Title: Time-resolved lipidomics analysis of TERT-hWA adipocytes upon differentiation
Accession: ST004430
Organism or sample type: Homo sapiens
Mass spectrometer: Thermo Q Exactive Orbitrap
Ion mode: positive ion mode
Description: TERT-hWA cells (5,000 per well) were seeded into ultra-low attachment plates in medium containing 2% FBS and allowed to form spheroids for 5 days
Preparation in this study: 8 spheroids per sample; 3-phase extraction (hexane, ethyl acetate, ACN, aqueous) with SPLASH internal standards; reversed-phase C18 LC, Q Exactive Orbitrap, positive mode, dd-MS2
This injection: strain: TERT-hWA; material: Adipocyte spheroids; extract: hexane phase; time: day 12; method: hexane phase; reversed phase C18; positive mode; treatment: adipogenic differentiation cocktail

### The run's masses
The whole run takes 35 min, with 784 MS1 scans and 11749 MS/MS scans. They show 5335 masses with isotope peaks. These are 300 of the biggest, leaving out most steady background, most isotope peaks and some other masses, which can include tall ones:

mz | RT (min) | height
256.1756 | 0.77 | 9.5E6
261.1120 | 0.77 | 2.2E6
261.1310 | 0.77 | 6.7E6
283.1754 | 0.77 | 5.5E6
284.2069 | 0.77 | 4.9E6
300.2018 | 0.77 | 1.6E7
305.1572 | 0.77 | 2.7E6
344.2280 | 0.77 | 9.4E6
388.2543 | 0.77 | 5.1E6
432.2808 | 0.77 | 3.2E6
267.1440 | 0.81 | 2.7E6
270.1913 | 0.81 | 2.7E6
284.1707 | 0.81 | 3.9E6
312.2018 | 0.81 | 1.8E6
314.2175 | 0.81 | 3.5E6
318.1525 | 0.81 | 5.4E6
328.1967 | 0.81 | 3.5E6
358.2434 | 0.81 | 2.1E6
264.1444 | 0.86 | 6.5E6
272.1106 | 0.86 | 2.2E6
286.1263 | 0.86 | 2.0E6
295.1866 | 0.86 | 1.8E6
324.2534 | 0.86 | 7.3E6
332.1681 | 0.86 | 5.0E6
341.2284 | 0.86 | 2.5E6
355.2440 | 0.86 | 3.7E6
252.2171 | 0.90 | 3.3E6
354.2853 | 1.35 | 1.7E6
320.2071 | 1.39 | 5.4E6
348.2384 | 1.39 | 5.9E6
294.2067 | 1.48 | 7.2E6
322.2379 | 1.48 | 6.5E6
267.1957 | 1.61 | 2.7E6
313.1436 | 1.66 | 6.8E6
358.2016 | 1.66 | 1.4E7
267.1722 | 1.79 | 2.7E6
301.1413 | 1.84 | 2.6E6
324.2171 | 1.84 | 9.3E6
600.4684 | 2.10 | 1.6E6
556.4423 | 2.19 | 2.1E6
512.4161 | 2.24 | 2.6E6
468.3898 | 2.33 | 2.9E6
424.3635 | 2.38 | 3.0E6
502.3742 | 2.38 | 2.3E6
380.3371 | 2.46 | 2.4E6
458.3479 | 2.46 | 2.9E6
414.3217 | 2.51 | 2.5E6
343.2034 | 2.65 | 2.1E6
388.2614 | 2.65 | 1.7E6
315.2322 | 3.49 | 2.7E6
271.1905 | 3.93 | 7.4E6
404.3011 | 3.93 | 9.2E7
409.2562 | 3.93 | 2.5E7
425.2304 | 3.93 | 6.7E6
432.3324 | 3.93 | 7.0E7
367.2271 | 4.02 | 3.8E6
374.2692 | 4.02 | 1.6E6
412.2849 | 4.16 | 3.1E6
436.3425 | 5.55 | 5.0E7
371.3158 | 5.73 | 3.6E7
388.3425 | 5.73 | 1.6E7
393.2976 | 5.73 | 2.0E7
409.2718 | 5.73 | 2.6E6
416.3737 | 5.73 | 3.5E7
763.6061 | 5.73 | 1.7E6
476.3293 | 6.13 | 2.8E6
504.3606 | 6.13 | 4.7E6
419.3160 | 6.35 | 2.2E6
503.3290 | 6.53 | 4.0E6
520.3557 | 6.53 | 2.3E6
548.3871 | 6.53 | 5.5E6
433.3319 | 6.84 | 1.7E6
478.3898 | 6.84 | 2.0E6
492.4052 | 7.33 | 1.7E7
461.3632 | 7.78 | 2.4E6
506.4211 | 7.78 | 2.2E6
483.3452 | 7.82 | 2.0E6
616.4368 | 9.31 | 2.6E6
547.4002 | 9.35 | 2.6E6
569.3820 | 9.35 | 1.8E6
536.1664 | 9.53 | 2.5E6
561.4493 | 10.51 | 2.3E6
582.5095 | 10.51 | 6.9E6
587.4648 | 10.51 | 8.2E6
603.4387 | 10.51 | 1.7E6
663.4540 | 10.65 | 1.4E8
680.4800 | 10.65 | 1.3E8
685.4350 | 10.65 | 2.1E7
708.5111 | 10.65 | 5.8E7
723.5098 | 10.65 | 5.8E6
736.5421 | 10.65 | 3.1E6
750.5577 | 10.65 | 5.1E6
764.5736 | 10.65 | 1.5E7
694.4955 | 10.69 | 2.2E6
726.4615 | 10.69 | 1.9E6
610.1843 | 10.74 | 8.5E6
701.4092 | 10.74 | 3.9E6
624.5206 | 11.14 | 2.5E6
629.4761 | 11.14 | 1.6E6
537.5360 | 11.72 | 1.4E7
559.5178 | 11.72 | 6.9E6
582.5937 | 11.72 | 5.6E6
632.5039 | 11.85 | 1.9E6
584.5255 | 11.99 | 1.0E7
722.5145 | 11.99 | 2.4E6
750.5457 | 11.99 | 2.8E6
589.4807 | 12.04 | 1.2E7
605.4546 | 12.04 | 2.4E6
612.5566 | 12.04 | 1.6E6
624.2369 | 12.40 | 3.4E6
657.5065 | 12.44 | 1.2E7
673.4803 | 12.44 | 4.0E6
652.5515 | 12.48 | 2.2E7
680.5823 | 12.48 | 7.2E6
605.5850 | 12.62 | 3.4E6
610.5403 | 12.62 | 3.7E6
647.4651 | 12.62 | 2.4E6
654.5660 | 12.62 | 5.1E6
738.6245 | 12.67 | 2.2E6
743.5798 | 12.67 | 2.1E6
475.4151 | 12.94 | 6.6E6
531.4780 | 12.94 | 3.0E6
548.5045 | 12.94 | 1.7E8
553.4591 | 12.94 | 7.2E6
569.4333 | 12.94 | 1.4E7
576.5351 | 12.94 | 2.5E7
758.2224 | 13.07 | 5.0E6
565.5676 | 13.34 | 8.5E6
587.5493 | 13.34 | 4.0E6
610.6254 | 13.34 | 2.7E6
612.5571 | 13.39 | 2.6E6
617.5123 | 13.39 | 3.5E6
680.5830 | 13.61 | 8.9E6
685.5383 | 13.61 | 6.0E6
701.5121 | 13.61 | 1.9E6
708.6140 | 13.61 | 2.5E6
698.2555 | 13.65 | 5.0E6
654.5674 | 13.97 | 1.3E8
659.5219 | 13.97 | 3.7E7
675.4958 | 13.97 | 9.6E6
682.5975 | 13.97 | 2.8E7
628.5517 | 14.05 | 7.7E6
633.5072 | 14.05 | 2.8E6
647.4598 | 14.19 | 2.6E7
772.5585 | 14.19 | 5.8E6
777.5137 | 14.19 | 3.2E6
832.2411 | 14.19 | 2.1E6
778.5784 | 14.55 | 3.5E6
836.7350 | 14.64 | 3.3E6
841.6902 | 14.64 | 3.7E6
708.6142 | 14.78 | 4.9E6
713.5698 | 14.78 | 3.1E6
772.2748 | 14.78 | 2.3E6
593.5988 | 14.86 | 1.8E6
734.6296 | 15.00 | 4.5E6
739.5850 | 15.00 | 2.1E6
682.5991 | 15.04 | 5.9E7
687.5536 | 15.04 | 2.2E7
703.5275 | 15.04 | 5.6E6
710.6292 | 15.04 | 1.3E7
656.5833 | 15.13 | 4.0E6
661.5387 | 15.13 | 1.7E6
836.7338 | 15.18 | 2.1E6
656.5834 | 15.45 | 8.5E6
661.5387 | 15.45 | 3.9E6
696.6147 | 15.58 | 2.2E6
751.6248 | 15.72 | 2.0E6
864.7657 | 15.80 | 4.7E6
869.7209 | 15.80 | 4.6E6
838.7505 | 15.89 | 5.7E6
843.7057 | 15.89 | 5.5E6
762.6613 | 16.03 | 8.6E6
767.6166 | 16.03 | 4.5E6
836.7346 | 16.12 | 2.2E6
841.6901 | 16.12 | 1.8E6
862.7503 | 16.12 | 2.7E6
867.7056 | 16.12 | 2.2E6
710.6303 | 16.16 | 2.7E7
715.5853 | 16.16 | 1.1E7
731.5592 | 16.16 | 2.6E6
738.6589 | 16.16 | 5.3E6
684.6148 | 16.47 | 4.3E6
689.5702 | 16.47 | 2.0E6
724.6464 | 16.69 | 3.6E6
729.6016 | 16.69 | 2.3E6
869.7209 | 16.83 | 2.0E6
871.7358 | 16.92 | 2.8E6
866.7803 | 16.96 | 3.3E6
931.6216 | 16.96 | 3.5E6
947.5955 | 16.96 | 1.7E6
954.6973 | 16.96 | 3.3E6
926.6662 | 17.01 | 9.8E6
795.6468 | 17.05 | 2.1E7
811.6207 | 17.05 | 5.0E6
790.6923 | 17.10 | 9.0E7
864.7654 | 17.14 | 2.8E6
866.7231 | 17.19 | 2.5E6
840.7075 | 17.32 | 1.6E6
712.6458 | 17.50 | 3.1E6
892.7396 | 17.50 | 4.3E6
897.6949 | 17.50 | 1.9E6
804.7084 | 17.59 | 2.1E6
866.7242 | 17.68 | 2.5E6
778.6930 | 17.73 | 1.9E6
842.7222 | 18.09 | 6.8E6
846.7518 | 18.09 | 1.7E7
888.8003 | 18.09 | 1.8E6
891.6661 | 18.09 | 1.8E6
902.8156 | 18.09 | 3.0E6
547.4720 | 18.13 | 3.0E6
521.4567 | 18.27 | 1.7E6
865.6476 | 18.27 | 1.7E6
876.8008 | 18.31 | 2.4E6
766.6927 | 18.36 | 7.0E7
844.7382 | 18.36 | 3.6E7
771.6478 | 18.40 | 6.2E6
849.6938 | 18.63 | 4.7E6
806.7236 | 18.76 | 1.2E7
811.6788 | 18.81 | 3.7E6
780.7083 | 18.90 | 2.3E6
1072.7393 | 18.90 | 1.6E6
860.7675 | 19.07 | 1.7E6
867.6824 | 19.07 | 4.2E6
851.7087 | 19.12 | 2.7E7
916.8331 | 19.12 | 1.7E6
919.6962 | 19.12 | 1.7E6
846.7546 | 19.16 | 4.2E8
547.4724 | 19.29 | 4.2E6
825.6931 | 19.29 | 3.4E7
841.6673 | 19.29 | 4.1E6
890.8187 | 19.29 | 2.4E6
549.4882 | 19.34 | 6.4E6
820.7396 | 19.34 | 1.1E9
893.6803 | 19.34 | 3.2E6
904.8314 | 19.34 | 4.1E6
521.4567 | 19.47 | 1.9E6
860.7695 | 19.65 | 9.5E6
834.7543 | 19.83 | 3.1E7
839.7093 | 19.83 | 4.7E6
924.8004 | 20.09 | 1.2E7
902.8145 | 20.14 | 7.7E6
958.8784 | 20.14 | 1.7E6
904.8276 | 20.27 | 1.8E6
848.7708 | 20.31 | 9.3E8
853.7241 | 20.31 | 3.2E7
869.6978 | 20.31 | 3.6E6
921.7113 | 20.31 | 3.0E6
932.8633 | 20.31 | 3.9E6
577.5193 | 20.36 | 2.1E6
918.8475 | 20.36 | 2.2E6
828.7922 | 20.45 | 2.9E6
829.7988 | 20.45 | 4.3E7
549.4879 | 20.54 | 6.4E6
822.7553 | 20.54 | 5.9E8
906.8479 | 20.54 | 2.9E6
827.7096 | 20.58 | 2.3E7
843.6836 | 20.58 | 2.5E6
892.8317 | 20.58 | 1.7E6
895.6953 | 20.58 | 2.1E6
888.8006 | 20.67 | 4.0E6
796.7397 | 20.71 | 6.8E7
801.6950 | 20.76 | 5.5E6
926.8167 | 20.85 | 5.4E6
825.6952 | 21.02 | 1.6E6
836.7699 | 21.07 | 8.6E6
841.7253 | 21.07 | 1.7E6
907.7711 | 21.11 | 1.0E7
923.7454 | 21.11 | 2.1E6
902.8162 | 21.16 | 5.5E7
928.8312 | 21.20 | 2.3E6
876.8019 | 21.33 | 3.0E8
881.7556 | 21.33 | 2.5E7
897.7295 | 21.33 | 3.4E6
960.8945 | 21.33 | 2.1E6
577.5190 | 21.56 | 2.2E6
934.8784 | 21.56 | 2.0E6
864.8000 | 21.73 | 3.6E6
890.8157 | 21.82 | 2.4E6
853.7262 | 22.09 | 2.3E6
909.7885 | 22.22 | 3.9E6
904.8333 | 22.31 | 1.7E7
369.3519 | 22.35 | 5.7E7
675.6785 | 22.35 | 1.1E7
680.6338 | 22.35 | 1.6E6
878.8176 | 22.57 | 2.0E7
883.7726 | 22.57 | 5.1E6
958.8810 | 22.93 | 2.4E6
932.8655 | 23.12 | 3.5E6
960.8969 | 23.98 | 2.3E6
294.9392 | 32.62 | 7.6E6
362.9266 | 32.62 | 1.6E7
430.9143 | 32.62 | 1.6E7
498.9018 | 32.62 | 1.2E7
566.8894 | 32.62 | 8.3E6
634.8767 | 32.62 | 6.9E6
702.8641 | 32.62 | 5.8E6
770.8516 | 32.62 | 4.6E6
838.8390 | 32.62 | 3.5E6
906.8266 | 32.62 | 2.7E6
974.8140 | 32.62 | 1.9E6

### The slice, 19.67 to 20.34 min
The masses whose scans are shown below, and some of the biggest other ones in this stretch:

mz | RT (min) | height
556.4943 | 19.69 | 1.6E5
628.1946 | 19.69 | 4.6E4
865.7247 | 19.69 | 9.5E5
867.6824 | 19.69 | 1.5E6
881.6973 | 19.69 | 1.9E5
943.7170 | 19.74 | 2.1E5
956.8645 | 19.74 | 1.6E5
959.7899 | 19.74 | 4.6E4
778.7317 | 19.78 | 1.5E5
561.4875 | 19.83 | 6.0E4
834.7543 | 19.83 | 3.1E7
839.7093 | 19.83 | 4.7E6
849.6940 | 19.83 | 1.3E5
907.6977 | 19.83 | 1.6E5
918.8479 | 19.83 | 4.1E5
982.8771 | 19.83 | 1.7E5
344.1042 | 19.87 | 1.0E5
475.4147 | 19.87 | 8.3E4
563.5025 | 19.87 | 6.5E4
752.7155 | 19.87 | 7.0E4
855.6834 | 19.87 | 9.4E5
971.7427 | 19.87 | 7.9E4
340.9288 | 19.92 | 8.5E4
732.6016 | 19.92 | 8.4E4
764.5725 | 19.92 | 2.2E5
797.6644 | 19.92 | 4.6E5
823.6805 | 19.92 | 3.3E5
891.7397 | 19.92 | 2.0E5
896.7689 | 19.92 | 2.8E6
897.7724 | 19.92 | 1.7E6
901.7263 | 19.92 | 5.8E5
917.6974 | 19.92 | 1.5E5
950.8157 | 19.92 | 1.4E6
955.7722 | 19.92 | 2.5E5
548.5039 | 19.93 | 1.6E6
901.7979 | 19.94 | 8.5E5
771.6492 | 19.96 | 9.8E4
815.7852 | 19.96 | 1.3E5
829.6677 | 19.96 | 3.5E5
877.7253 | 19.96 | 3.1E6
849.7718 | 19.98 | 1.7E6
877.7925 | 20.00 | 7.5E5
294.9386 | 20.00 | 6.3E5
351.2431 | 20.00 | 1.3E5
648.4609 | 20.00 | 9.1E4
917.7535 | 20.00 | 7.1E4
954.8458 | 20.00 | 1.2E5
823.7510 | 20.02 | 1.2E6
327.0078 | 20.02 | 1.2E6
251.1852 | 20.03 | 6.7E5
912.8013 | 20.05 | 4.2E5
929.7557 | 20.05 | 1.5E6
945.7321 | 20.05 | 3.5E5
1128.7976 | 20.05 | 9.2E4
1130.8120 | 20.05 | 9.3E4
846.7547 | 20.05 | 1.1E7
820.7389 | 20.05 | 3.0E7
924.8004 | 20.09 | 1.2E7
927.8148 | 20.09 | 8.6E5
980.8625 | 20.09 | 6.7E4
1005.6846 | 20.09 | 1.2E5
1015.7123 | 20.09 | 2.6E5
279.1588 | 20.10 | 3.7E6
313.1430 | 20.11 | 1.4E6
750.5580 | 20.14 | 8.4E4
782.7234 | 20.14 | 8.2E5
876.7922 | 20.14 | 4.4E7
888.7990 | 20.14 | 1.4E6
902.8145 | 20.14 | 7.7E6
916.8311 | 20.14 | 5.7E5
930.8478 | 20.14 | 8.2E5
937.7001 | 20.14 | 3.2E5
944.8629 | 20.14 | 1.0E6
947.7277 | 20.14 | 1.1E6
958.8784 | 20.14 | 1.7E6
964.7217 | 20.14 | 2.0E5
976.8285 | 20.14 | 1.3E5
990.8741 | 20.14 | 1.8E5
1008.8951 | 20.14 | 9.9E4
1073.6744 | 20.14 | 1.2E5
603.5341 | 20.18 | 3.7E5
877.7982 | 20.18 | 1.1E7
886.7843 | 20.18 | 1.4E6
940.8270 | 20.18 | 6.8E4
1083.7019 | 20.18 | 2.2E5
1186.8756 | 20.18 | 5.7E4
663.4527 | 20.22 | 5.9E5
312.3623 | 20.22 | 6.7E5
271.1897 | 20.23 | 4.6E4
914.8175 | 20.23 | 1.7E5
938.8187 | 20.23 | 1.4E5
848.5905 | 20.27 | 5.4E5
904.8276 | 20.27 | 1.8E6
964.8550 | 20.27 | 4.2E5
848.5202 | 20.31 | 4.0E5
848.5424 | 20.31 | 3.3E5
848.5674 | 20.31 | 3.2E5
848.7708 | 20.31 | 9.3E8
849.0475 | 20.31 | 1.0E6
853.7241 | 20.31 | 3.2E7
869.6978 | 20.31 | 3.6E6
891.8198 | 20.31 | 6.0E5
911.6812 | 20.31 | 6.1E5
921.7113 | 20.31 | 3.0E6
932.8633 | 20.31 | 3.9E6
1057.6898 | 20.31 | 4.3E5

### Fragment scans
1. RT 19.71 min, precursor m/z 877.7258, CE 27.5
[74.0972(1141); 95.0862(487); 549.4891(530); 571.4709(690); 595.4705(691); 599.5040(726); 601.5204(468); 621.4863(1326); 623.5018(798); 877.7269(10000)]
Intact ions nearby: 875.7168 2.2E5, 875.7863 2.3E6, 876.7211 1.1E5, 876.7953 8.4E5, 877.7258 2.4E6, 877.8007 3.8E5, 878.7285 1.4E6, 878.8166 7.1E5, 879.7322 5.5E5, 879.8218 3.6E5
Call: C55H98NaO6+; most likely C55H98O6 as [M+Na]+. No structure assigned. Class: Glycerolipids. This scan alone may not settle the call.
Peak assignments: 95.0862 = C7H11+; 571.4709 = C35H64NaO4+; 595.4705 = C37H64NaO4+; 621.4863 = C39H66NaO4+; 623.5018 = C39H68NaO4+; 877.7269 = C55H98NaO6+ (precursor)

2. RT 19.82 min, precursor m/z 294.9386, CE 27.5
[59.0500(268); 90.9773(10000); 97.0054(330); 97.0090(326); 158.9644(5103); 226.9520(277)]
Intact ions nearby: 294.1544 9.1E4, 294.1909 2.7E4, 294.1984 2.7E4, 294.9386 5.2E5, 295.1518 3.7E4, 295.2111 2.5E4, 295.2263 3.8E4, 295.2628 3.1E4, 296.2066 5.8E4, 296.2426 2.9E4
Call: Reads as salt cluster ion.

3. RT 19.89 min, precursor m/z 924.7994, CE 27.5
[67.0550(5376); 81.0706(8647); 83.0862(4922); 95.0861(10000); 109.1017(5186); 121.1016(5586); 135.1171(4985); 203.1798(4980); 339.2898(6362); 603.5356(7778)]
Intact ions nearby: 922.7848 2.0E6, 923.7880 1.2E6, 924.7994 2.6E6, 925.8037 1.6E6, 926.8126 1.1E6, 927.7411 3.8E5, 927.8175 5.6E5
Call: triacylglycerol; TG 56:6; C59H102O6; [M+NH4]+.
Peak assignments: 67.0550 = C5H7+; 81.0706 = C6H9+; 83.0862 = C6H11+; 95.0861 = C7H11+; 109.1017 = C8H13+; 121.1016 = C9H13+; 135.1171 = C10H15+; 203.1798 = C15H23+; 339.2898 = C21H39O3+; 603.5356 = C39H71O4+

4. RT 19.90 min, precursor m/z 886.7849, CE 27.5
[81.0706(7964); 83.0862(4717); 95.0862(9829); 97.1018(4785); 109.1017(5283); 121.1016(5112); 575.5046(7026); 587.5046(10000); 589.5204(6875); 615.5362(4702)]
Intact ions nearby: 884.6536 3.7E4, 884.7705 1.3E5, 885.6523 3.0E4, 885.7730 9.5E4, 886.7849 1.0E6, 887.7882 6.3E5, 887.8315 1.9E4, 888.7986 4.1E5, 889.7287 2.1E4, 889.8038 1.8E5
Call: Level 3: TG 53:4 | C56H100O6 | [M+NH4]+.
Peak assignments: 81.0706 = C6H9+; 83.0862 = C6H11+; 95.0862 = C7H11+; 97.1018 = C7H13+; 109.1017 = C8H13+; 121.1016 = C9H13+; 575.5046 = C37H67O4+; 587.5046 = C38H67O4+; 589.5204 = C38H69O4+; 615.5362 = C40H71O4+

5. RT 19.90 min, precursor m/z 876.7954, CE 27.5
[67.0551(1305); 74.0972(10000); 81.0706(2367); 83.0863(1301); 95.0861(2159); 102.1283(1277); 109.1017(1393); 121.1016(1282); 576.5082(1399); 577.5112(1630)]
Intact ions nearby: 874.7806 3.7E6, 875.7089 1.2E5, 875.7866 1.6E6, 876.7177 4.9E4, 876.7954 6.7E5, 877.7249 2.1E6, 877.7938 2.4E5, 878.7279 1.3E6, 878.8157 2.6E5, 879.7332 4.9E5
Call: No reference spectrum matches. Formula: undetermined. Small ions: 121.1016 C9H13+, 109.1017 C8H13+, 102.1283 C6H16N+, 95.0861 C7H11+, 83.0863 C6H11+, 81.0706 C6H9+, 74.0972 C4H12N+, 67.0551 C5H7+.

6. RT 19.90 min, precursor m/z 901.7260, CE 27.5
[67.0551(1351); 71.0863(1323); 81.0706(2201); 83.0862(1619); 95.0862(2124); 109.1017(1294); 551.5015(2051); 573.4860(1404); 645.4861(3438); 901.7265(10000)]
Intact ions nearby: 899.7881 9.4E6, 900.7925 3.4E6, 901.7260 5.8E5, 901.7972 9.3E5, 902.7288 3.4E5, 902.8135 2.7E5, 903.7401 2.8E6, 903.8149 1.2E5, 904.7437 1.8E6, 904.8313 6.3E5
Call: C57H98NaO6+; most likely C57H98O6 as [M+Na]+. No structure assigned. Class: Glycerolipids.
Peak assignments: 67.0551 = C5H7+; 71.0863 = C5H11+; 81.0706 = C6H9+; 83.0862 = C6H11+; 95.0862 = C7H11+; 109.1017 = C8H13+; 551.5015 = C33H68NaO4+; 573.4860 = C35H66NaO4+; 645.4861 = C41H66NaO4+; 901.7265 = C57H98NaO6+ (precursor)

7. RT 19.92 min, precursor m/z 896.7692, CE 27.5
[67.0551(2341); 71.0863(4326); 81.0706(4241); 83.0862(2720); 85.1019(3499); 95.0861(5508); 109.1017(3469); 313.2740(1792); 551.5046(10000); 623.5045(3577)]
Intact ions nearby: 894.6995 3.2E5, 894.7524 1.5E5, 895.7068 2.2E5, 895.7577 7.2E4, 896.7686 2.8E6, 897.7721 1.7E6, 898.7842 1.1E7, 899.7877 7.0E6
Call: Elutes with scan 6, and the two masses fit one molecule, C57H98O6, as [M+Na]+ there and [M+NH4]+ here. So this ion is probably C57H102NO6+.
Peak assignments: 67.0551 = C5H7+; 71.0863 = C5H11+; 81.0706 = C6H9+; 83.0862 = C6H11+; 85.1019 = C6H13+; 95.0861 = C7H11+; 109.1017 = C8H13+; 313.2740 = C19H37O3+; 551.5046 = C35H67O4+; 623.5045 = C41H67O4+

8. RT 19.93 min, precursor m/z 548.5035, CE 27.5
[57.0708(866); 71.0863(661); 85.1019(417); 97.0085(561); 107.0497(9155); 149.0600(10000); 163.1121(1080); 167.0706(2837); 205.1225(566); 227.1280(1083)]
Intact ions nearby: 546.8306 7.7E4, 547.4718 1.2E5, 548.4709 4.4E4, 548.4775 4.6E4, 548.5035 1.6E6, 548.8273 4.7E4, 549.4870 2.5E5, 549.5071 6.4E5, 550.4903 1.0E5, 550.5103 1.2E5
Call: [M+NH4]+ of C35H62O3; probably Irganox 1076, CCCCCCCCCCCCCCCCCCOC(=O)CCc1cc(C(C)(C)C)c(O)c(C(C)(C)C)c1 or a near isomer. Class: Fatty Acyls.
Peak assignments: 57.0708 = C4H9+; 71.0863 = C5H11+; 85.1019 = C6H13+; 107.0497 = C7H7O+; 149.0600 = C9H9O2+; 163.1121 = C11H15O+; 167.0706 = C9H11O3+; 205.1225 = C13H17O2+

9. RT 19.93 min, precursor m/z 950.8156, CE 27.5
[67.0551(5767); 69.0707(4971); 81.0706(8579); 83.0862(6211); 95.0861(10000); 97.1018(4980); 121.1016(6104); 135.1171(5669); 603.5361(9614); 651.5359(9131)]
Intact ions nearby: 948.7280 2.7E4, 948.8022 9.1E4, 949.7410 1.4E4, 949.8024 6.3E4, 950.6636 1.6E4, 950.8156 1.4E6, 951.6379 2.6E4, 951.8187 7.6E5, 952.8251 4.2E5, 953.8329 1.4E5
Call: Lipid: TG 58:7 (C61H104O6, [M+NH4]+). Sum composition; the individual chains are not resolved.
Peak assignments: 67.0551 = C5H7+; 69.0707 = C5H9+; 81.0706 = C6H9+; 83.0862 = C6H11+; 95.0861 = C7H11+; 97.1018 = C7H13+; 121.1016 = C9H13+; 135.1171 = C10H15+; 603.5361 = C39H71O4+; 651.5359 = C43H71O4+

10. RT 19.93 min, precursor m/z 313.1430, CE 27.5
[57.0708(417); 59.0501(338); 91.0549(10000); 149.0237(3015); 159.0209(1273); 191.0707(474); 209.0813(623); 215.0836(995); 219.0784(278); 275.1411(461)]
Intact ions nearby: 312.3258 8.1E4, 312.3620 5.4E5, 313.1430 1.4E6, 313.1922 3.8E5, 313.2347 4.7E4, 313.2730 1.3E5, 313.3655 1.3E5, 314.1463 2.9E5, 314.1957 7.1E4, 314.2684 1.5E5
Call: [M+H]+ of C19H20O4; probably Benzyl butyl phthalate, CCCCOC(=O)c1ccccc1C(=O)OCc1ccccc1 or a near isomer. Class: Benzene and substituted derivatives.
Peak assignments: 57.0708 = C4H9+; 91.0549 = C7H7+; 149.0237 = C8H5O3+; 191.0707 = C11H11O3+; 209.0813 = C11H13O4+

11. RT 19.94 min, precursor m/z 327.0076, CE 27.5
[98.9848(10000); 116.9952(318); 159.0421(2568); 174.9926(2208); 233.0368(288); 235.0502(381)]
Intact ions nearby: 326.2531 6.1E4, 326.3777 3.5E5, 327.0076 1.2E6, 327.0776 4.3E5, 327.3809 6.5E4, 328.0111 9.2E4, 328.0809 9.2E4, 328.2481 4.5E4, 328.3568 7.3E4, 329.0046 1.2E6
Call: Tentative composition C9H19Cl3O4P+.

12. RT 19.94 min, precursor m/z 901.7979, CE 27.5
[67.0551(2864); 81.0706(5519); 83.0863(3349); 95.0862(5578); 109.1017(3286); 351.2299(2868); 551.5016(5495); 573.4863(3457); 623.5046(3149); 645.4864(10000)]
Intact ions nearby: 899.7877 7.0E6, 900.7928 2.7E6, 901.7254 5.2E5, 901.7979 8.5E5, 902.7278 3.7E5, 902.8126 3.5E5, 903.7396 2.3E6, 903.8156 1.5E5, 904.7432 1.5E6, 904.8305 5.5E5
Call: Tentative composition C56H105N2O6+. Another ion of the same compound would help confirm this.
Peak assignments: 67.0551 = C5H7+; 81.0706 = C6H9+; 83.0863 = C6H11+; 95.0862 = C7H11+; 109.1017 = C8H13+; 351.2299 = C19H31N2O4+; 573.4863 = C32H65N2O6+; 623.5046 = C36H67N2O6+

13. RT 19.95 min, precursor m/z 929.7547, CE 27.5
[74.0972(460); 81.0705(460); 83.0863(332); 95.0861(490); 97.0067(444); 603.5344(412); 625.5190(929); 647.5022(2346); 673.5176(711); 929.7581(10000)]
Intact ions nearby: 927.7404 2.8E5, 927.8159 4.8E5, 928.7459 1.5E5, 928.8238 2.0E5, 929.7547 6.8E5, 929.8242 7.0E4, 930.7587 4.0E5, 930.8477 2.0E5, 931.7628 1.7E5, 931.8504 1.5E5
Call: Elutes with scan 3, and the two masses fit one molecule, C59H102O6, as [M+NH4]+ there and [M+Na]+ here. That would make the ion C59H102NaO6+.
Peak assignments: 81.0705 = C6H9+; 83.0863 = C6H11+; 95.0861 = C7H11+; 603.5344 = C37H72NaO4+; 625.5190 = C39H70NaO4+; 647.5022 = C41H68NaO4+; 673.5176 = C43H70NaO4+; 929.7581 = C59H102NaO6+ (precursor)

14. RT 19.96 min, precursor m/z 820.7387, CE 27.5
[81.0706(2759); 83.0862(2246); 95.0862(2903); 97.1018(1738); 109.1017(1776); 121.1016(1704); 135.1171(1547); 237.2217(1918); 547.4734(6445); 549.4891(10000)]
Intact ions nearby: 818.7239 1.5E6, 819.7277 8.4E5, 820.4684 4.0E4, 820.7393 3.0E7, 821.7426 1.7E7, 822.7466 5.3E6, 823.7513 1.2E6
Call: Lipid: TG 48:2 (C51H94O6, [M+NH4]+).
Peak assignments: 81.0706 = C6H9+; 83.0862 = C6H11+; 95.0862 = C7H11+; 97.1018 = C7H13+; 109.1017 = C8H13+; 121.1016 = C9H13+; 135.1171 = C10H15+; 237.2217 = C16H29O+; 547.4734 = C35H63O4+; 549.4891 = C35H65O4+

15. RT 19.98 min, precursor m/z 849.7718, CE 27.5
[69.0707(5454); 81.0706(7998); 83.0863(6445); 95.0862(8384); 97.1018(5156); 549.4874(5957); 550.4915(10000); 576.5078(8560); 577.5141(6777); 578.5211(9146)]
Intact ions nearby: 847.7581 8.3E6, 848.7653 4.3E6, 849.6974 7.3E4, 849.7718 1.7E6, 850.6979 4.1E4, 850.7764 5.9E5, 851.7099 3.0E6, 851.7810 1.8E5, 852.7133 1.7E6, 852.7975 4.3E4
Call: Tentative composition C53H102NO6+. The selected precursor is its M+1 isotope peak.

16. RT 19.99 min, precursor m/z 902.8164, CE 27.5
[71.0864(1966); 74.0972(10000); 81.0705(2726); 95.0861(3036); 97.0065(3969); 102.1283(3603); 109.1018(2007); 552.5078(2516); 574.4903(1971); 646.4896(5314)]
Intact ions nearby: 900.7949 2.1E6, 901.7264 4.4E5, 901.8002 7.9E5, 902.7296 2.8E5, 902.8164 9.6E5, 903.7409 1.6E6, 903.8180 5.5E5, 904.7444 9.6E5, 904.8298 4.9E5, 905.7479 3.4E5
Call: Tentative composition C57H108NO6+.
Peak assignments: 71.0864 = C5H11+; 81.0705 = C6H9+; 95.0861 = C7H11+; 109.1018 = C8H13+

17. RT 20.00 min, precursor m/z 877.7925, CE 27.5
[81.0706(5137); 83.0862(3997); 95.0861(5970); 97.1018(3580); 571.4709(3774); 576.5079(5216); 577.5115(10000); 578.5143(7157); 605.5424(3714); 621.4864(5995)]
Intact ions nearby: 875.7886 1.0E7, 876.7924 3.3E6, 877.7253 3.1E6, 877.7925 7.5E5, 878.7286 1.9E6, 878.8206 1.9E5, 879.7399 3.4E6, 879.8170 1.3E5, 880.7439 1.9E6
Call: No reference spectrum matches. Formula: undetermined. Small ions: 97.1018 C7H13+, 95.0861 C7H11+, 83.0862 C6H11+, 81.0706 C6H9+. The spectrum may be mixed.

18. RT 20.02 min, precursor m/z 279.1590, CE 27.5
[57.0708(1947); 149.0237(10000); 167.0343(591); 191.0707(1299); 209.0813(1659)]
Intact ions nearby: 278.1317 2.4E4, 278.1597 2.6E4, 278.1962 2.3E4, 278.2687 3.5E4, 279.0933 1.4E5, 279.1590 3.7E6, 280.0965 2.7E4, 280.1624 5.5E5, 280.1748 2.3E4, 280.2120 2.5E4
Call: C16H23O4+; most likely C16H22O4 as [M+H]+. No structure assigned. Class: Benzene and substituted derivatives.
Peak assignments: 57.0708 = C4H9+; 149.0237 = C8H5O3+; 167.0343 = C8H7O4+; 191.0707 = C11H11O3+ loss of C5H12O; 209.0813 = C11H13O4+ loss of C5H10
Candidates for C16H22O4 [M+H]+, with the chance of each: 2-O-pentan-2-yl 1-O-propyl benzene-1,2-dicarboxylate, CCCOC(=O)c1ccccc1C(=O)OC(C)CCC: 0.06; Dibutyl phthalate, CCCCOC(=O)c1ccccc1C(=O)OCCCC: 0.04; Diisobutyl phthalate, CC(C)COC(=O)c1ccccc1C(=O)OCC(C)C: 0.03; not listed: 0.87

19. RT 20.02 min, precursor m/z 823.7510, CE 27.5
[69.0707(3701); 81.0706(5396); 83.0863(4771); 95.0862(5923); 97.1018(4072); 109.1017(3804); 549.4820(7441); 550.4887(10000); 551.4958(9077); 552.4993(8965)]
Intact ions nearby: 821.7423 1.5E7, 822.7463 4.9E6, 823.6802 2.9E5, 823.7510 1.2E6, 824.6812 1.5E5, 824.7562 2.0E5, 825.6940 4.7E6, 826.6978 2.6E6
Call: Tentative composition C50H99N2O6+. Another ion of the same compound would help confirm this.
Peak assignments: 69.0707 = C5H9+; 81.0706 = C6H9+; 83.0863 = C6H11+; 95.0862 = C7H11+; 97.1018 = C7H13+; 109.1017 = C8H13+; 552.4993 = C34H66NO4+

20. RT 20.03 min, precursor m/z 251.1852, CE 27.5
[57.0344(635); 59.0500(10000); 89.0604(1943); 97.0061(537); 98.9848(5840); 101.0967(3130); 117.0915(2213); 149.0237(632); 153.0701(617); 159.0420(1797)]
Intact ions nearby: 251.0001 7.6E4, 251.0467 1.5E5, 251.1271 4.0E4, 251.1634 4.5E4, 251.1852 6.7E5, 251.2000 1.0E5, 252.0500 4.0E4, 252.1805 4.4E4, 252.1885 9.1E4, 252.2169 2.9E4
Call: C12H27O5+; most likely C12H26O5 as [M+H]+. No structure assigned. Class: Organooxygen compounds.
Peak assignments: 57.0344 = C3H5O+; 59.0500 = C3H7O+; 89.0604 = C4H9O2+; 101.0967 = C6H13O+; 117.0915 = C6H13O2+
Candidates for C12H26O5 [M+H]+, with the chance of each: Tetrapropylene glycol, CC(O)COC(C)COC(C)COC(C)CO: 0.31; 1-[2-[2-(2-hydroxypropoxy)propoxy]propoxy]propan-2-ol, CC(O)COCC(C)OCC(C)OCC(C)O: 0.06; 3-[3-[3-(3-hydroxypropoxy)propoxy]propoxy]propan-1-ol, OCCCOCCCOCCCOCCCO: 0.05; CC(O)COC(C)COCC(C)OCC(C)O: 0.03; not listed: 0.55

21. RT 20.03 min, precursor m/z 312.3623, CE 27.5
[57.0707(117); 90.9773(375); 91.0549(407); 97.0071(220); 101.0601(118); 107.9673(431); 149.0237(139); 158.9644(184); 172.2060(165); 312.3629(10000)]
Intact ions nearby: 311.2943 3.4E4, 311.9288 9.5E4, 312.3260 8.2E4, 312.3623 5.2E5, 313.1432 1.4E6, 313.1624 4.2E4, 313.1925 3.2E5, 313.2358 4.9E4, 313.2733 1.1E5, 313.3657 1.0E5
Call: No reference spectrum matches. Formula: undetermined. Small ions: 101.0601 C5H9O2+, 91.0549 C7H7+, 57.0707 C4H9+. Often a marker: 91.0549 (benzyl or tropylium); isomers are possible.

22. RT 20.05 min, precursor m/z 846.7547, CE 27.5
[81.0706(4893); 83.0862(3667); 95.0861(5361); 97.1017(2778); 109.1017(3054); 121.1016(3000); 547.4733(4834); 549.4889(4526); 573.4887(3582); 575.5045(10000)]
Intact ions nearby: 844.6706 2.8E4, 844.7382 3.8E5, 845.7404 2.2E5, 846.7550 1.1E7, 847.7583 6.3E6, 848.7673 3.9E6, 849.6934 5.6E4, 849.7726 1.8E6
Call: Lipid: TG 50:3 (C53H96O6, [M+NH4]+).
Peak assignments: 81.0706 = C6H9+; 83.0862 = C6H11+; 95.0861 = C7H11+; 97.1017 = C7H13+; 109.1017 = C8H13+; 121.1016 = C9H13+; 547.4733 = C35H63O4+; 549.4889 = C35H65O4+; 573.4887 = C37H65O4+; 575.5045 = C37H67O4+

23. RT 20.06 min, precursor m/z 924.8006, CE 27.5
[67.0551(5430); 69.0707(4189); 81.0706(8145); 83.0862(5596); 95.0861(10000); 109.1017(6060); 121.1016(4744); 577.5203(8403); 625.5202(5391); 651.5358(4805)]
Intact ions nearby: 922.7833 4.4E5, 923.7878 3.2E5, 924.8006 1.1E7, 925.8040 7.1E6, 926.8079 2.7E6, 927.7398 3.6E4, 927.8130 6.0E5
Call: triacylglycerol; TG 56:6; C59H102O6; [M+NH4]+. Sum composition; the individual chains are not resolved.
Peak assignments: 67.0551 = C5H7+; 69.0707 = C5H9+; 81.0706 = C6H9+; 83.0862 = C6H11+; 95.0861 = C7H11+; 109.1017 = C8H13+; 121.1016 = C9H13+; 577.5203 = C37H69O4+; 625.5202 = C41H69O4+; 651.5358 = C43H71O4+

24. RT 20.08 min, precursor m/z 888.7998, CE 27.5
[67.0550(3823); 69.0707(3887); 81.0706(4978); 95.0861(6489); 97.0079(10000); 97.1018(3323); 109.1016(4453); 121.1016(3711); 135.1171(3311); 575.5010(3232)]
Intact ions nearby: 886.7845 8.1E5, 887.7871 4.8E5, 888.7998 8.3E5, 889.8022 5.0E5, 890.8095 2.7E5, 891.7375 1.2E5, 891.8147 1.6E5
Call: Tentative composition C56H106NO6+. This scan alone may not settle the call.
Peak assignments: 67.0550 = C5H7+; 69.0707 = C5H9+; 81.0706 = C6H9+; 95.0861 = C7H11+; 97.1018 = C7H13+; 109.1016 = C8H13+; 121.1016 = C9H13+; 135.1171 = C10H15+

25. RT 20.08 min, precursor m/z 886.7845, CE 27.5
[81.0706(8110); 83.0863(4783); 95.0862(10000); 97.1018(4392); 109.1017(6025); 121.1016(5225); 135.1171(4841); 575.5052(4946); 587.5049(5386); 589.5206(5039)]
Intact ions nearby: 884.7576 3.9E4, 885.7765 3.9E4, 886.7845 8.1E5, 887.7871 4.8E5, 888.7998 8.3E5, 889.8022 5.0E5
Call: Level 3: TG 53:4 | C56H100O6 | [M+NH4]+.
Peak assignments: 81.0706 = C6H9+; 83.0863 = C6H11+; 95.0862 = C7H11+; 97.1018 = C7H13+; 109.1017 = C8H13+; 121.1016 = C9H13+; 135.1171 = C10H15+; 575.5052 = C37H67O4+; 587.5049 = C38H67O4+; 589.5206 = C38H69O4+

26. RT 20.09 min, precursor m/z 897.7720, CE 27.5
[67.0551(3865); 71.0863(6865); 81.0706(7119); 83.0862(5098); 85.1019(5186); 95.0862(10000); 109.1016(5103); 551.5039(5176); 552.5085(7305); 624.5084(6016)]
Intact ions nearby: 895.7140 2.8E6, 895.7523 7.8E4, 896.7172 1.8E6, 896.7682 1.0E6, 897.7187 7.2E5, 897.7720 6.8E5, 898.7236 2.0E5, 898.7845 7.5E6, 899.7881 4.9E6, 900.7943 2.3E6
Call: Tentative composition C57H102NO6+. The spectrum may be mixed.

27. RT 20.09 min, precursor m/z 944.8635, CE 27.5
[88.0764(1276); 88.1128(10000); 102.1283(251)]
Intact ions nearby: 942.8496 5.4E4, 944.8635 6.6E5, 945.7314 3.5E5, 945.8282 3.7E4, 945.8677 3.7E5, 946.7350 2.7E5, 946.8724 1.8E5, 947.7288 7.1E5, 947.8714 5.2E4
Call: Tentative composition C60H114NO6+.

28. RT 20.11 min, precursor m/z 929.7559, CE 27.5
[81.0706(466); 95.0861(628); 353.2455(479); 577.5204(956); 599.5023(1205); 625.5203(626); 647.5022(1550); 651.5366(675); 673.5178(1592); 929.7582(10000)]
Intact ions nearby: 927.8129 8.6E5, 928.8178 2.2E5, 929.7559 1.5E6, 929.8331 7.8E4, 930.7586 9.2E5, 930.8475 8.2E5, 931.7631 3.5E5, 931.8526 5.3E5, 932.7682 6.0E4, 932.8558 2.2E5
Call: This mass peaks at the same time as that of scan 3, and together they fit one molecule, C59H102O6, as [M+NH4]+ there and [M+Na]+ here. The ion is then C59H102NaO6+.
Peak assignments: 81.0706 = C6H9+; 95.0861 = C7H11+; 353.2455 = C22H34NaO2+; 599.5023 = C37H68NaO4+; 647.5022 = C41H68NaO4+; 673.5178 = C43H70NaO4+; 929.7582 = C59H102NaO6+ (precursor)

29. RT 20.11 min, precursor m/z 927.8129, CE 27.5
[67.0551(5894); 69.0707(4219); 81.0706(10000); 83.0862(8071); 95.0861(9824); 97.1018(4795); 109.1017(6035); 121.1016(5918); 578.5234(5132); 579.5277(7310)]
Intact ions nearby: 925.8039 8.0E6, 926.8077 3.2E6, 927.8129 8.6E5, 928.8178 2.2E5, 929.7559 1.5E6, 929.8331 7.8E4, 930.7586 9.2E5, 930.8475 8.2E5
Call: Composition C58H107N2O6+; not identified further. Another ion of the same compound would help confirm this.
Peak assignments: 67.0551 = C5H7+; 69.0707 = C5H9+; 81.0706 = C6H9+; 83.0862 = C6H11+; 95.0861 = C7H11+; 97.1018 = C7H13+; 109.1017 = C8H13+; 121.1016 = C9H13+; 579.5277 = C39H67N2O+

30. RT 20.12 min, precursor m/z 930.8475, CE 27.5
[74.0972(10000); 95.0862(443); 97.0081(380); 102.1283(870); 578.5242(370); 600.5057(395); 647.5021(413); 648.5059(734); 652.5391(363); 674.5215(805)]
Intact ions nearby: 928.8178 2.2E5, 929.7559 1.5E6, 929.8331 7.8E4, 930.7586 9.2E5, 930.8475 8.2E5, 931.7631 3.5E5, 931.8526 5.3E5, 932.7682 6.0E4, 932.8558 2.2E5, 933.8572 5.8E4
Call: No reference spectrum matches. Formula: undetermined. Small ions: 102.1283 C6H16N+, 74.0972 C4H12N+. The spectrum may be mixed.

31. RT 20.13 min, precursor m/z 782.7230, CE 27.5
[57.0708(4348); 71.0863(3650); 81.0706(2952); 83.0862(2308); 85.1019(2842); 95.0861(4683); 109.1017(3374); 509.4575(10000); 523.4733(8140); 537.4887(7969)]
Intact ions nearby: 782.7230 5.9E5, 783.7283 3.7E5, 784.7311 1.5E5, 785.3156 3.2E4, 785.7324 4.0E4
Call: triacylglycerol; TG 45:0; C48H92O6; [M+NH4]+.
Peak assignments: 57.0708 = C4H9+; 71.0863 = C5H11+; 81.0706 = C6H9+; 83.0862 = C6H11+; 85.1019 = C6H13+; 95.0861 = C7H11+; 109.1017 = C8H13+; 509.4575 = C32H61O4+; 523.4733 = C33H63O4+; 537.4887 = C34H65O4+

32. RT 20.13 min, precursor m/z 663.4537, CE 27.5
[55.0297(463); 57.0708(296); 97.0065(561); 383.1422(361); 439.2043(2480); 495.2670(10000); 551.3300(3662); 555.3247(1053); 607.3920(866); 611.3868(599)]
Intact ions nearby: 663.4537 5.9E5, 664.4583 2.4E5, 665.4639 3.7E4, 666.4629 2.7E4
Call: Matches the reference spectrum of Tris(2,4-di-tert-butylphenyl)phosphate. Formula C42H63O4P, ion [M+H]+, structure CC(C)(C)c1ccc(OP(=O)(Oc2ccc(C(C)(C)C)cc2C(C)(C)C)Oc2ccc(C(C)(C)C)cc2C(C)(C)C)c(C(C)(C)C)c1. Compound class: Organic acids and derivatives / Organic phosphoric acids and derivatives.
Peak assignments: 383.1422 = C22H24O4P+; 439.2043 = C26H32O4P+; 495.2670 = C30H40O4P+; 551.3300 = C34H48O4P+; 607.3920 = C38H56O4P+ loss of C4H8

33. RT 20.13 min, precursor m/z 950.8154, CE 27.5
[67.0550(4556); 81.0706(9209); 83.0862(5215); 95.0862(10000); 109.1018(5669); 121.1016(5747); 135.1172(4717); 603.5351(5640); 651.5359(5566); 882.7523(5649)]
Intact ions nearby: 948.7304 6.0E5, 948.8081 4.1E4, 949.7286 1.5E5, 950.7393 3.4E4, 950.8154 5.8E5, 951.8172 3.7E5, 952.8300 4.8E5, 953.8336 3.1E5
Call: Level 3: TG 58:7 | C61H104O6 | [M+NH4]+.
Peak assignments: 67.0550 = C5H7+; 81.0706 = C6H9+; 83.0862 = C6H11+; 95.0862 = C7H11+; 109.1018 = C8H13+; 121.1016 = C9H13+; 135.1172 = C10H15+; 603.5351 = C39H71O4+; 651.5359 = C43H71O4+; 882.7523 = C60H98O4+•

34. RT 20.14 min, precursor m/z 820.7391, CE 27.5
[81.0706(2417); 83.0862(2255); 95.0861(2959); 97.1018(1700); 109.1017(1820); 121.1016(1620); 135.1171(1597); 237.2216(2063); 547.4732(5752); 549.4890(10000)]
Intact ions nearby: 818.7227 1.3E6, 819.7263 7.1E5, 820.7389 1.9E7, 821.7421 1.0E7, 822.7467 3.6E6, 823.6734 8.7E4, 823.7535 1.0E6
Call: triacylglycerol; TG 48:2; C51H94O6; [M+NH4]+.
Peak assignments: 81.0706 = C6H9+; 83.0862 = C6H11+; 95.0861 = C7H11+; 97.1018 = C7H13+; 109.1017 = C8H13+; 121.1016 = C9H13+; 135.1171 = C10H15+; 237.2216 = C16H29O+; 547.4732 = C35H63O4+; 549.4890 = C35H65O4+

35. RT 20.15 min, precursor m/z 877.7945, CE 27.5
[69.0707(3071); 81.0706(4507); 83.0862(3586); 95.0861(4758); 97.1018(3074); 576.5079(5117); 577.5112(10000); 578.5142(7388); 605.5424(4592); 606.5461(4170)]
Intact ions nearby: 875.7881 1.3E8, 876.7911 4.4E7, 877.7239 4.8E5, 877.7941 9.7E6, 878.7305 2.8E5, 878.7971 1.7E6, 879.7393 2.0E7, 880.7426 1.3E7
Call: Composition C54H105N2O6+; not identified further. Another ion of the same compound would help confirm this.
Peak assignments: 69.0707 = C5H9+; 81.0706 = C6H9+; 83.0862 = C6H11+; 95.0861 = C7H11+; 97.1018 = C7H13+; 577.5112 = C36H67NO4+•; 605.5424 = C38H71NO4+•; 606.5461 = C38H72NO4+

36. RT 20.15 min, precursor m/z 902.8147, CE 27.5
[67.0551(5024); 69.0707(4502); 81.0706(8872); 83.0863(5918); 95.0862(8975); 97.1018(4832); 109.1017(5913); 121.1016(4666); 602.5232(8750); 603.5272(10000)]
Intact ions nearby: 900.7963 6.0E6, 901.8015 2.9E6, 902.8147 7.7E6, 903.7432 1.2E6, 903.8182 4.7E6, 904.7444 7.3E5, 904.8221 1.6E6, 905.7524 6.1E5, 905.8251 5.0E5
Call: Composition C57H108NO6+; not identified further. Class: Glycerolipids.
Peak assignments: 67.0551 = C5H7+; 69.0707 = C5H9+; 81.0706 = C6H9+; 83.0863 = C6H11+; 95.0862 = C7H11+; 97.1018 = C7H13+; 109.1017 = C8H13+; 121.1016 = C9H13+; 603.5272 = C38H69NO4+•

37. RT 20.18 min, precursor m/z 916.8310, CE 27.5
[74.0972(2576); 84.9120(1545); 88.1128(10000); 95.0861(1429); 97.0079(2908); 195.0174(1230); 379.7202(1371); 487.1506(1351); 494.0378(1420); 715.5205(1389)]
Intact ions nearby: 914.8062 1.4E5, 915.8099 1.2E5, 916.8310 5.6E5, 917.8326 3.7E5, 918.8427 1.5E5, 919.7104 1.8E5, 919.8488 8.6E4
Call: Tentative composition C58H110NO6+. This scan alone may not settle the call.
Peak assignments: 74.0972 = C4H12N+; 88.1128 = C5H14N+; 95.0861 = C7H11+

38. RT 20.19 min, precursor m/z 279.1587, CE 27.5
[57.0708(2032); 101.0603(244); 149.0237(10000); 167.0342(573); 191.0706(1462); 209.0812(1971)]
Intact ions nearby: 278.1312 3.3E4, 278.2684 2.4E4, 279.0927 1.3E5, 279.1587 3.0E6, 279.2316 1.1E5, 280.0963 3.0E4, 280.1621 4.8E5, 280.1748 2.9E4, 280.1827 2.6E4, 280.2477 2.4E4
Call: C16H23O4+; most likely C16H22O4 as [M+H]+. No structure assigned. Class: Benzene and substituted derivatives.
Peak assignments: 57.0708 = C4H9+; 149.0237 = C8H5O3+; 167.0342 = C8H7O4+; 191.0706 = C11H11O3+ loss of C5H12O; 209.0812 = C11H13O4+ loss of C5H10
Candidates for C16H22O4 [M+H]+, with the chance of each: 2-O-pentan-2-yl 1-O-propyl benzene-1,2-dicarboxylate, CCCOC(=O)c1ccccc1C(=O)OC(C)CCC: 0.06; Dibutyl phthalate, CCCCOC(=O)c1ccccc1C(=O)OCCCC: 0.04; Diisobutyl phthalate, CC(C)COC(=O)c1ccccc1C(=O)OCC(C)C: 0.03; not listed: 0.87

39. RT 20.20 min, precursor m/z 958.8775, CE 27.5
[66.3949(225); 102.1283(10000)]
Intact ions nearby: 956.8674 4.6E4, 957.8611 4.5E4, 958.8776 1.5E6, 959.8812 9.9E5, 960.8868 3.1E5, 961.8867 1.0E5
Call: Tentative composition C61H116NO6+. This scan alone may not settle the call.

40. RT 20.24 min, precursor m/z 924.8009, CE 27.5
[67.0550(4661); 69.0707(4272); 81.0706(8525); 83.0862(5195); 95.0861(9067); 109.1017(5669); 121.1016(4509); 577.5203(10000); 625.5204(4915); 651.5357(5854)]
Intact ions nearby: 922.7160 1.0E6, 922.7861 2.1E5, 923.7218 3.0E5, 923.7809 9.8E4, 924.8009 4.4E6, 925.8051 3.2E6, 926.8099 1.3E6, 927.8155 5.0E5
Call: Lipid: TG 56:6 (C59H102O6, [M+NH4]+). Only the total of carbons and double bonds is known.
Peak assignments: 67.0550 = C5H7+; 69.0707 = C5H9+; 81.0706 = C6H9+; 83.0862 = C6H11+; 95.0861 = C7H11+; 109.1017 = C8H13+; 121.1016 = C9H13+; 577.5203 = C37H69O4+; 625.5204 = C41H69O4+; 651.5357 = C43H71O4+

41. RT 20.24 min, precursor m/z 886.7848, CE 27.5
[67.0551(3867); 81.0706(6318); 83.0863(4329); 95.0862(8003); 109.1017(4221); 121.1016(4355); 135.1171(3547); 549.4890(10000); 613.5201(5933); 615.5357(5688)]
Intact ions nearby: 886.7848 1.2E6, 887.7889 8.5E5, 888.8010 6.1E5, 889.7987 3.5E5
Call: triacylglycerol; TG 53:4; C56H100O6; [M+NH4]+. Sum composition; the individual chains are not resolved.
Peak assignments: 67.0551 = C5H7+; 81.0706 = C6H9+; 83.0863 = C6H11+; 95.0862 = C7H11+; 109.1017 = C8H13+; 121.1016 = C9H13+; 135.1171 = C10H15+; 549.4890 = C35H65O4+; 613.5201 = C40H69O4+; 615.5357 = C40H71O4+

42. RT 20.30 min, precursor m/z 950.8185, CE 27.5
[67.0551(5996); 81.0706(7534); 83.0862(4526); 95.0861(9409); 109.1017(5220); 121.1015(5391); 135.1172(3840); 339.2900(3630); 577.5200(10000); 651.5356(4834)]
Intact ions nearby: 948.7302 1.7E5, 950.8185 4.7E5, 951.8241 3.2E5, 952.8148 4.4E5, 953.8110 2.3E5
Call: Composition C61H108NO6+; not identified further. Class: Glycerolipids.
Peak assignments: 67.0551 = C5H7+; 81.0706 = C6H9+; 83.0862 = C6H11+; 95.0861 = C7H11+; 109.1017 = C8H13+; 121.1015 = C9H13+; 135.1172 = C10H15+; 339.2900 = C21H39O3+; 577.5200 = C37H69O4+; 651.5356 = C43H71O4+

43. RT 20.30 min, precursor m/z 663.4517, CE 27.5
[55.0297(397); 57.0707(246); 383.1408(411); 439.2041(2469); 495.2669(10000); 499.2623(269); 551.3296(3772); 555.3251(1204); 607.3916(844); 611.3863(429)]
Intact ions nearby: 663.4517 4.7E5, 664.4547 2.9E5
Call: Level 2: Tris(2,4-di-tert-butylphenyl)phosphate | C42H63O4P | [M+H]+ | CC(C)(C)c1ccc(OP(=O)(Oc2ccc(C(C)(C)C)cc2C(C)(C)C)Oc2ccc(C(C)(C)C)cc2C(C)(C)C)c(C(C)(C)C)c1.
Peak assignments: 383.1408 = C22H24O4P+; 439.2041 = C26H32O4P+; 495.2669 = C30H40O4P+; 551.3296 = C34H48O4P+; 607.3916 = C38H56O4P+ loss of C4H8

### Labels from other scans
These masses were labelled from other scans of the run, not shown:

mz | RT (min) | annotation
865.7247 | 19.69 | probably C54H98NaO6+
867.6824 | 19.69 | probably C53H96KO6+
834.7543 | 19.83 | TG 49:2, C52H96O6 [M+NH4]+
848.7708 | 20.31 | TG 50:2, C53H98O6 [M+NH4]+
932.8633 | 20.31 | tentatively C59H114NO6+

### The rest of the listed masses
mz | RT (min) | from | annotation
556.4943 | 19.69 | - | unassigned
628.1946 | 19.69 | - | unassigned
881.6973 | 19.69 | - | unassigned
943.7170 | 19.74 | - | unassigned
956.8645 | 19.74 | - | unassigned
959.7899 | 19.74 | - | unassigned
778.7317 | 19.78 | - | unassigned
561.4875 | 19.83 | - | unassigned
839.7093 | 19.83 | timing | probably [M+Na]+ of the molecule that gives 834.7543 (TG 49:2)
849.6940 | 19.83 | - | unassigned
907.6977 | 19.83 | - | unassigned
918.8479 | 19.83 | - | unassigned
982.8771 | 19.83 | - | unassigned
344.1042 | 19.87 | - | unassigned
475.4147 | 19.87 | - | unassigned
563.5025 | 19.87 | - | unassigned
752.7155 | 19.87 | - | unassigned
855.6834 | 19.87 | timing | probably [M+K]+ of the molecule that gives 834.7543 (TG 49:2)
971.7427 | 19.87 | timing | probably [M+K]+ of the molecule that gives 950.8157 (TG 58:7)
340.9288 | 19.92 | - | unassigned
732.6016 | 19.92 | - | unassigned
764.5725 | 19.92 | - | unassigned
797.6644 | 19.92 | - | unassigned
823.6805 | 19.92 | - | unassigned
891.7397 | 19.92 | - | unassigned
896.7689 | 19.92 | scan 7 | probably C57H98O6 [M+NH4]+
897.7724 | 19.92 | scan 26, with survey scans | probably an isotope peak of 896.7689
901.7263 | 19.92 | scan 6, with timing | probably [M+Na]+ of the molecule that gives 896.7689 (C57H98O6)
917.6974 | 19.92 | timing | probably [M+K]+ of the molecule that gives 896.7689 (C57H98O6)
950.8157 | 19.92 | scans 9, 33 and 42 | TG 58:7, C61H104O6 [M+NH4]+
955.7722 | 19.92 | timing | probably [M+Na]+ of the molecule that gives 950.8157 (TG 58:7)
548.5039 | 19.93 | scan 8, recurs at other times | likely Irganox 1076 or an isomer, C35H62O3 [M+NH4]+, usually a lab contaminant (perhaps background, or a peak's tail)
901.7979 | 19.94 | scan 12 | tentatively C56H105N2O6+
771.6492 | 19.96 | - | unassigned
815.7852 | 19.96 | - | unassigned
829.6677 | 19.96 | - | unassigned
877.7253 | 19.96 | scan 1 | probably C55H98O6 [M+Na]+
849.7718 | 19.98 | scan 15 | perhaps an isotope peak of C53H102NO6+
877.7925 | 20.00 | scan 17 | unassigned
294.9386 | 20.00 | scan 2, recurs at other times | probably a salt cluster ion (perhaps background, or a peak's tail)
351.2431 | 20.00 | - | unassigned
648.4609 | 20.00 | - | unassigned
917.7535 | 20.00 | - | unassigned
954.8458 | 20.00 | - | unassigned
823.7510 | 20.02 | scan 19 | tentatively C50H99N2O6+
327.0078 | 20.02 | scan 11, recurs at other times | tentatively C9H19Cl3O4P+ (perhaps background, or a peak's tail)
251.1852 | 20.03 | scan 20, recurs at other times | probably C12H26O5 [M+H]+ (perhaps background, or a peak's tail)
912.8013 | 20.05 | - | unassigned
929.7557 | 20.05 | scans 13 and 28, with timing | probably [M+Na]+ of the molecule that gives 924.8004 (TG 56:6)
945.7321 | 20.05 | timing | probably [M+K]+ of the molecule that gives 924.8004 (TG 56:6)
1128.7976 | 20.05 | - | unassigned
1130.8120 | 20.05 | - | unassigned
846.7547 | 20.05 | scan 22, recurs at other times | TG 50:3, C53H96O6 [M+NH4]+ (perhaps background, or a peak's tail)
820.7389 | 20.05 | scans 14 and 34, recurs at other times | TG 48:2, C51H94O6 [M+NH4]+ (perhaps background, or a peak's tail)
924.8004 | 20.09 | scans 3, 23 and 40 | TG 56:6, C59H102O6 [M+NH4]+
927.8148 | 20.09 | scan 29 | probably C58H107N2O6+
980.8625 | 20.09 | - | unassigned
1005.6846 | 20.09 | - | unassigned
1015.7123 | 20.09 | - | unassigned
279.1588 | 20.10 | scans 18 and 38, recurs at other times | probably C16H22O4 [M+H]+ (perhaps background, or a peak's tail)
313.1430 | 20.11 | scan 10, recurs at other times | likely Benzyl butyl phthalate or an isomer, C19H20O4 [M+H]+, usually a lab contaminant (perhaps background, or a peak's tail)
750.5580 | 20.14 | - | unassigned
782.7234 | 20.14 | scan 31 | TG 45:0, C48H92O6 [M+NH4]+
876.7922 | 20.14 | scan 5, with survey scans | probably an isotope peak of 874.7854
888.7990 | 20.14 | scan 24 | tentatively C56H106NO6+
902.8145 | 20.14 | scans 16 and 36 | tentatively C57H108NO6+
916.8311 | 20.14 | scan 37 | tentatively C58H110NO6+
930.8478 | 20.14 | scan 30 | unassigned
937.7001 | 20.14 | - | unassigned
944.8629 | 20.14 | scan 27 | tentatively C60H114NO6+
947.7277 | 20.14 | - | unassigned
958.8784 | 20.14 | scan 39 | tentatively C61H116NO6+
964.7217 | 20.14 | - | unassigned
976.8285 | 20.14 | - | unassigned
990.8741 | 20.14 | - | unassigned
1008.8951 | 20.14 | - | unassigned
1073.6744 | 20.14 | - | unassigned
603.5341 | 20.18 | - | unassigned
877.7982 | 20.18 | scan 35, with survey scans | probably an isotope peak of 874.7854, and not the ion that its scan alone suggests
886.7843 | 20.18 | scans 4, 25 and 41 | TG 53:4, C56H100O6 [M+NH4]+
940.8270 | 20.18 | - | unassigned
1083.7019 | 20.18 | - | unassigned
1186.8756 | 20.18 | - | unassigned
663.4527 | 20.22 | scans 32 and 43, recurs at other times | putatively Tris(2,4-di-tert-butylphenyl)phosphate, C42H63O4P [M+H]+, usually a lab contaminant (perhaps background, or a peak's tail)
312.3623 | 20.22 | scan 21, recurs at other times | unassigned (perhaps background, or a peak's tail)
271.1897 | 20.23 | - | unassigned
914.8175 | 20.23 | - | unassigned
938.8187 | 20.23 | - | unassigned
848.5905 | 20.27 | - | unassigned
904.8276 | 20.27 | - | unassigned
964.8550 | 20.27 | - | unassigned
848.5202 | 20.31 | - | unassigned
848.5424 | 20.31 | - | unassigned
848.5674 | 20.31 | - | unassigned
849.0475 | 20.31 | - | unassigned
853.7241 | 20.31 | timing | probably [M+Na]+ of the molecule that gives 848.7708 (TG 50:2)
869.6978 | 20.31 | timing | probably [M+K]+ of the molecule that gives 848.7708 (TG 50:2)
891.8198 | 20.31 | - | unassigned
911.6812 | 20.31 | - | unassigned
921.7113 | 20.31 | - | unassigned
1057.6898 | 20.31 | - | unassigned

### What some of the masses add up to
- At 19.83 min, 3 masses probably come from one molecule, TG 49:2 (C52H96O6): 834.7543 [M+NH4]+, 839.7093 [M+Na]+ and 855.6834 [M+K]+.
- At 19.92 min, 3 masses probably come from one molecule, TG 58:7 (C61H104O6): 950.8157 [M+NH4]+, 955.7722 [M+Na]+ and 971.7427 [M+K]+.
- At 19.92 min, 3 masses probably come from one molecule, C57H98O6: 896.7689 [M+NH4]+, 901.7263 [M+Na]+ and 917.6974 [M+K]+.
- At 20.09 min, 3 masses probably come from one molecule, TG 56:6 (C59H102O6): 924.8004 [M+NH4]+, 929.7557 [M+Na]+ and 945.7321 [M+K]+.
- At 20.31 min, 3 masses probably come from one molecule, TG 50:2 (C53H98O6): 848.7708 [M+NH4]+, 853.7241 [M+Na]+ and 869.6978 [M+K]+.